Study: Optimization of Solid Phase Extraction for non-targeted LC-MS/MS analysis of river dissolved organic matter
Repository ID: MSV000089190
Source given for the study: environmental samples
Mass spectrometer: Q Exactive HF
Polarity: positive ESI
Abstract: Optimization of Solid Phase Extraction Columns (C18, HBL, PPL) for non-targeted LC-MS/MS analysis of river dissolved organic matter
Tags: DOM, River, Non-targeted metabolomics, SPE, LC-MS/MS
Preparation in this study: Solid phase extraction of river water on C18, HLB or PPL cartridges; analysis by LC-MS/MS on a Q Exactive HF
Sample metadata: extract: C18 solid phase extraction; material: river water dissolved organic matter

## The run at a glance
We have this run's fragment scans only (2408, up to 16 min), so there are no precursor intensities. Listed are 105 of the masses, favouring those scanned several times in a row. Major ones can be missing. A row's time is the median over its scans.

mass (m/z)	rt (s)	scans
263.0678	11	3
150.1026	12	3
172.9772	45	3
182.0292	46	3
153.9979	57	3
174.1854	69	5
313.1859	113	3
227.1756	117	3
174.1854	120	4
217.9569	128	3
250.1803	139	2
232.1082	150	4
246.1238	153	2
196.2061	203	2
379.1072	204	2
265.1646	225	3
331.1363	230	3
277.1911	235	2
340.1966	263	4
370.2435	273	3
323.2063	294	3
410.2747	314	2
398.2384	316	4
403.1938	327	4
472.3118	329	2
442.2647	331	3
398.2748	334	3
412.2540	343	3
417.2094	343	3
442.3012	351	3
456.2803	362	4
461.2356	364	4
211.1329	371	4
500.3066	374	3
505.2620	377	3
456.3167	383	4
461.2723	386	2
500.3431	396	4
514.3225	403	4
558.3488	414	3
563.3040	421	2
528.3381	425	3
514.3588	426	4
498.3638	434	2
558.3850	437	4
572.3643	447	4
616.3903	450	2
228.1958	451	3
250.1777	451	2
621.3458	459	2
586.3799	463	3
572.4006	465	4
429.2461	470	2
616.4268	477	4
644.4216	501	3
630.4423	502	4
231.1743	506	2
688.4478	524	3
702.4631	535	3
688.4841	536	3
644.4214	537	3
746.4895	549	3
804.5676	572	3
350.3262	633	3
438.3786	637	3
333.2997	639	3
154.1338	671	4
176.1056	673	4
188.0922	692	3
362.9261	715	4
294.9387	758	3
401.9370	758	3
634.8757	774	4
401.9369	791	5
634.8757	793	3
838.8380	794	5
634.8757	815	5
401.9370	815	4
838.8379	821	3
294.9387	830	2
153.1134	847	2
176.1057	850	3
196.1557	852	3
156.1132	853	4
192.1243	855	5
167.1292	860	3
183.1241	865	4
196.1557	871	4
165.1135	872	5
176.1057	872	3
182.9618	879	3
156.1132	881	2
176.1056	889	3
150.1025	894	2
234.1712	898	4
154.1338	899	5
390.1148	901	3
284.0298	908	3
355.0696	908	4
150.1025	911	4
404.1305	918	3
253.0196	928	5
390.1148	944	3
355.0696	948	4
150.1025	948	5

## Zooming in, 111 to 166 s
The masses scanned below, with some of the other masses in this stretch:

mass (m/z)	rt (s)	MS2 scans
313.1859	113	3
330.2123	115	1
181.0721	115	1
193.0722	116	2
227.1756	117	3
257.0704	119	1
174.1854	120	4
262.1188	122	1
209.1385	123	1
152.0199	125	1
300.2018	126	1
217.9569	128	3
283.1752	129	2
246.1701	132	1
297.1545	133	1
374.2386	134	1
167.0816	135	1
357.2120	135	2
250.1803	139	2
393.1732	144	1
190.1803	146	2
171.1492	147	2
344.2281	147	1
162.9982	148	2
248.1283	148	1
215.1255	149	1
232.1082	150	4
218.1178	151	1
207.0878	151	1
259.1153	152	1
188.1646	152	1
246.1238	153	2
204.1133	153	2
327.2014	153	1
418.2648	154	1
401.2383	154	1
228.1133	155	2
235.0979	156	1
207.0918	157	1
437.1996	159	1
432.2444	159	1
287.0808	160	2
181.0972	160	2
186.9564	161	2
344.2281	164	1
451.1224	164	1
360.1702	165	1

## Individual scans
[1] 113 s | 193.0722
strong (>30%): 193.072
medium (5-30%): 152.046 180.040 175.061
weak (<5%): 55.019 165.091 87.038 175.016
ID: The ion is C8H9N4O2+. Confidence 0.99.

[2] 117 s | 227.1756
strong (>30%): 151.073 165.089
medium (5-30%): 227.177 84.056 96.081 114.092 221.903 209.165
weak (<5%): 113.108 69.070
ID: The ion is C12H23N2O2+. This scan alone may not settle the call. Some main peaks are unassigned, so the spectrum may be mixed.

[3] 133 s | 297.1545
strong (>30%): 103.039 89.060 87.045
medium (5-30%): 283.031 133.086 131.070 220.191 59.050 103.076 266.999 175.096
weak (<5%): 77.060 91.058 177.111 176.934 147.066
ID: Assigned ions: 133.086 C6H13O3+, 131.070 C6H11O3+, 103.039 C4H7O3+, 89.060 C4H9O2+, 87.045 C4H7O2+, 59.050 C3H7O+. C12H25O8+; most likely C12H24O8 as [M+H]+. No structure assigned. Confidence 0.97.

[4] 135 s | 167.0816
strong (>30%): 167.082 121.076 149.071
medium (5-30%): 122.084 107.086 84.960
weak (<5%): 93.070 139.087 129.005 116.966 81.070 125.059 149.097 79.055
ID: C8H11N2O2+; most likely C8H10N2O2 as [M+H]+. No structure assigned. Confidence 0.93.

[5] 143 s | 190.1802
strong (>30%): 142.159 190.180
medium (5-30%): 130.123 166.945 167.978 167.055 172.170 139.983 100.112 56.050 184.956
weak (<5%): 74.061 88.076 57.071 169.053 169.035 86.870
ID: Assigned product ions: 172.170 C10H22NO+, 142.159 C9H20N+, 130.123 C7H16NO+. C10H24NO2+; most likely C10H23NO2 as [M+H]+. No structure assigned. Confidence 0.75.
Candidates for C10H23NO2 [M+H]+, with the chance of each: N-butyl-N-(2-hydroxyethyl)butan-1-amine oxide, CCCC[N+]([O-])(CCO)CCCC (in silico), p=8% | 2-(dibutylamino)ethane-1,1-diol, CCCCN(CCCC)CC(O)O, p=4% | something else, p=88%

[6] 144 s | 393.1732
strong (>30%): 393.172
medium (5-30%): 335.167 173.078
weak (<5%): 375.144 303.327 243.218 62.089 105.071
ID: The ion is C15H30NaO10+. This ion alone may not settle the call.

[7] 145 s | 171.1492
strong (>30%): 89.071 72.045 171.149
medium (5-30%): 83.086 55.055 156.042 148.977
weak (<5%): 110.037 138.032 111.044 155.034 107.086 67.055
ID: Fragments: 89.071 C3H9N2O+, 83.086 C6H11+, 72.045 C3H6NO+. C9H19N2O+; most likely C9H18N2O as [M+H]+. No structure assigned. Confidence 0.90.
Candidates for C9H18N2O [M+H]+, with the chance of each: 3-Cyclohexyl-1,1-dimethylurea, CN(C)C(=O)NC1CCCCC1, p=24% | something else, p=76%

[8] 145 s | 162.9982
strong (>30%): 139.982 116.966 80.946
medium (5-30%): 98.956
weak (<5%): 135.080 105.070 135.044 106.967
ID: Reads as inorganic or metal-containing ion. Confidence 0.80.

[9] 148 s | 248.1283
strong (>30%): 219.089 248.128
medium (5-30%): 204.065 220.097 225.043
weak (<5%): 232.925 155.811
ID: Assigned ions: 220.097 C12H14NO3+, 204.065 C11H10NO3+. C14H18NO3+; most likely C14H17NO3 as [M+H]+. No structure assigned. Confidence 0.90.
Candidates for C14H17NO3 [M+H]+, with the chance of each: 7-(diethylamino)-4-(hydroxymethyl)chromen-2-one, CCN(CC)c1ccc2c(CO)cc(=O)oc2c1, p=12% | CCN(CC)c1ccc2c(C)cc(=O)oc2c1O (in silico), p=6% | something else, p=82%

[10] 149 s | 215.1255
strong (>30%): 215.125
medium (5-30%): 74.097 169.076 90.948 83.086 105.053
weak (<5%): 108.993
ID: Ion formula probably C9H20NaO4+. This ion alone may not settle the call.

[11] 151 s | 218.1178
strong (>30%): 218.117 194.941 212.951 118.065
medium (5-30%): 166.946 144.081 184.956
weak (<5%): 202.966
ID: Assigned ions: 144.081 C10H10N+, 118.065 C8H8N+. Ion formula probably C13H16NO2+.

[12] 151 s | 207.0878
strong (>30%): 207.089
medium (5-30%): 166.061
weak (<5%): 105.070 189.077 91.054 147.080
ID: Ion formula probably C9H11N4O2+. This scan alone may not settle the call. Confidence 0.83.

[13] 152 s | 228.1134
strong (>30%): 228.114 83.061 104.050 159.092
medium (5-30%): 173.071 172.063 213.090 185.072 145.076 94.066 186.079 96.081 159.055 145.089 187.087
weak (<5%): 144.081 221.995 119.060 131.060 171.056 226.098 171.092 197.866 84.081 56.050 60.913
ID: Peaks explained: 159.092 C10H11N2+, 104.050 C7H6N+, 83.061 C4H7N2+. The ion is C13H14N3O+. Confidence 1.00.

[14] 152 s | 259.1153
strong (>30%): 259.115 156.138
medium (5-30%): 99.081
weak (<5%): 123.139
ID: The ion is C10H20NaO6+. This ion alone may not settle the call.

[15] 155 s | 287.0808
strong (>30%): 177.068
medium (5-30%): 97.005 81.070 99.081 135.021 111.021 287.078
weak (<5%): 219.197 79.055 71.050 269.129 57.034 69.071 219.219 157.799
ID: Fragment formulas: 177.068 C7H14O3P+, 99.081 C6H11O+, 97.005 CH6O3P+, 81.070 C6H9+. [M+H]+ of C9H20O6P2, probably CCC1(COP(C)(=O)OC)COP(C)(=O)OC1. Confidence 0.78. Class: Organooxygen compounds.
Candidates for C9H20O6P2 [M+H]+, with the chance of each: CCC1(COP(C)(=O)OC)COP(C)(=O)OC1, p=78% | something else, p=22%

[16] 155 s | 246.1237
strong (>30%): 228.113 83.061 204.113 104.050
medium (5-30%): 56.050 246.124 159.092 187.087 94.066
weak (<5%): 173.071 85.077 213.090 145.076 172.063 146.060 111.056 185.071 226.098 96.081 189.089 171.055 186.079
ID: The precursor loses H2O (water) to 228.113, C2H2O (ketene) to 204.113. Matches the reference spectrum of 4-Acetamidoantipyrine. Formula C13H15N3O2, ion [M+H]+, structure CC(=O)Nc1c(C)n(C)n(-c2ccccc2)c1=O. Regioisomers cannot be ruled out by MS2.

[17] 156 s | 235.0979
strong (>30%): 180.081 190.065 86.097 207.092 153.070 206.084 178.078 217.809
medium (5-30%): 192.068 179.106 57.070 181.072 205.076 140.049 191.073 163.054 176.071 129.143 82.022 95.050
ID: Fragment formulas: 180.081 C13H10N+, 153.070 C12H9+, 140.049 C10H6N+. C14H11N4+; most likely C14H10N4 as [M+H]+. No structure assigned.

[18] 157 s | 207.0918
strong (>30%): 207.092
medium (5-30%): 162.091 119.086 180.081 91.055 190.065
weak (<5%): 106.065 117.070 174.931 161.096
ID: Peaks explained: 190.065 C14H8N+, 180.081 C13H10N+, 91.055 C7H7+. C14H11N2+; most likely C14H10N2 as [M+H]+. No structure assigned.

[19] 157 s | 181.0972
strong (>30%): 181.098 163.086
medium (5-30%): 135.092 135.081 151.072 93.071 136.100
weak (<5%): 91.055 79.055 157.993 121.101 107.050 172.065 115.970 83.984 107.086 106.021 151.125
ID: Fragment formulas: 163.086 C9H11N2O+, 135.092 C8H11N2+, 107.050 C7H7O+, 93.071 C7H9+, 91.055 C7H7+, 79.055 C6H7+. The ion is C9H13N2O2+. Confidence 1.00.

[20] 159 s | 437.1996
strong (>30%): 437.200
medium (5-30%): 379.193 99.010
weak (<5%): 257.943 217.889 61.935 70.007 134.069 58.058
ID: The ion is C17H34NaO11+. This ion alone may not settle the call.

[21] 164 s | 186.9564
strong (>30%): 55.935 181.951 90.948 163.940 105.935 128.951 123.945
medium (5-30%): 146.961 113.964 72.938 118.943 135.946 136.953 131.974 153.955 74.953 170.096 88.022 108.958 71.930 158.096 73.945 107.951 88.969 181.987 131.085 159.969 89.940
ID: Reads as inorganic or metal-containing ion. Confidence 0.80.

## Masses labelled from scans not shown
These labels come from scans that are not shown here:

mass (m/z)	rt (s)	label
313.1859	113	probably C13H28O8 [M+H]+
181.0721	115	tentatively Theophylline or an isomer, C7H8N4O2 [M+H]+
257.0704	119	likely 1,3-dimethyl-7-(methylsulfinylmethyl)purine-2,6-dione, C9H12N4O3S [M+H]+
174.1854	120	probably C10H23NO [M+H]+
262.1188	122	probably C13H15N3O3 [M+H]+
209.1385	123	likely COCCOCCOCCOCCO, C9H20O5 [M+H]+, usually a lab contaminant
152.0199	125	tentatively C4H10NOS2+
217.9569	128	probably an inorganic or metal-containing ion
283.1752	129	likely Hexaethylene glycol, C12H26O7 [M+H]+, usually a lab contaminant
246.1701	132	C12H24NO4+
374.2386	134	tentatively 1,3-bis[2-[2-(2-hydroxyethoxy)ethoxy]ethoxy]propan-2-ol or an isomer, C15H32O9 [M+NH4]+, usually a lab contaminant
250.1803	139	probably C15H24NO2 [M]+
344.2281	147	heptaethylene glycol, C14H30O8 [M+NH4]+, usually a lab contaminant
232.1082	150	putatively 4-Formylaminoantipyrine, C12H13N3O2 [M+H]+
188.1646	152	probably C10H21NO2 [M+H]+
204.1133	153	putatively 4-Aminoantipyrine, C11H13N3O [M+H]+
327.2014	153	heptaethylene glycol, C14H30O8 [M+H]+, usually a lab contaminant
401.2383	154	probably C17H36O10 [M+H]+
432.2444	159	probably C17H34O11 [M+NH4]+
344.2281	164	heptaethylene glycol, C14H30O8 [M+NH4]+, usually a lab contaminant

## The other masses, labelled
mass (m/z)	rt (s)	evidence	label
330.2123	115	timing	probably [M+NH4]+ of the molecule that gives 313.1859 (C13H28O8)
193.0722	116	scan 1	C8H9N4O2+
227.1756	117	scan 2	probably C12H23N2O2+ (the spectrum may be mixed)
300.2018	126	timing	probably [M+NH4]+ of the molecule that gives 283.1752 (likely Hexaethylene glycol), usually a lab contaminant
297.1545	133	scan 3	probably C12H24O8 [M+H]+
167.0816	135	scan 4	probably C8H10N2O2 [M+H]+
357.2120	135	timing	probably [M+H]+ of the molecule that gives 374.2386 (C15H32O9), usually a lab contaminant
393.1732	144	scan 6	probably C15H30NaO10+
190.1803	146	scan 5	probably C10H23NO2 [M+H]+
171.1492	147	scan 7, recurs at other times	probably C9H18N2O [M+H]+ (perhaps background, or a peak's tail)
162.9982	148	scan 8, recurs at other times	probably an inorganic or metal-containing ion (perhaps background, or a peak's tail)
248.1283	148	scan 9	probably C14H17NO3 [M+H]+
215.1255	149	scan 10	tentatively C9H20NaO4+
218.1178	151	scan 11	tentatively C13H16NO2+
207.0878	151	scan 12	tentatively C9H11N4O2+
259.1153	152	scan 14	probably C10H20NaO6+
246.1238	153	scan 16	putatively 4-Acetamidoantipyrine, C13H15N3O2 [M+H]+
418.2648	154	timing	probably [M+NH4]+ of the molecule that gives 401.2383 (C17H36O10)
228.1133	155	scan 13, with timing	probably [M+H-H2O]+ of the molecule that gives 246.1238 (putatively 4-Acetamidoantipyrine)
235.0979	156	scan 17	probably C14H10N4 [M+H]+
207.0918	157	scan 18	probably C14H10N2 [M+H]+
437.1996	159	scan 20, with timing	probably [M+Na]+ of the molecule that gives 432.2444 (C17H34O11)
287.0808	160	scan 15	likely CCC1(COP(C)(=O)OC)COP(C)(=O)OC1, C9H20O6P2 [M+H]+, usually a lab contaminant
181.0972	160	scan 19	C9H13N2O2+
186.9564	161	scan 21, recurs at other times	probably an inorganic or metal-containing ion (perhaps background, or a peak's tail)
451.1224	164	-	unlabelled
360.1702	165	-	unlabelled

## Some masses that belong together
- At 113 s, 2 masses probably come from one molecule, C13H28O8: 313.1859 [M+H]+ and 330.2123 [M+NH4]+.
- At 129 s, 2 masses probably come from one molecule, likely Hexaethylene glycol (C12H26O7), usually a lab contaminant: 283.1752 [M+H]+ and 300.2018 [M+NH4]+.
- At 134 s, 2 masses probably come from one molecule, tentatively 1,3-bis[2-[2-(2-hydroxyethoxy)ethoxy]ethoxy]propan-2-ol or an isomer (C15H32O9), usually a lab contaminant: 374.2386 [M+NH4]+ and 357.2120 [M+H]+.
- At 153 s, 2 masses probably come from one molecule, putatively 4-Acetamidoantipyrine (C13H15N3O2): 246.1238 [M+H]+ and 228.1133 [M+H-H2O]+.
- At 154 s, 2 masses probably come from one molecule, C17H36O10: 401.2383 [M+H]+ and 418.2648 [M+NH4]+.
- At 159 s, 2 masses probably come from one molecule, C17H34O11: 432.2444 [M+NH4]+ and 437.1996 [M+Na]+.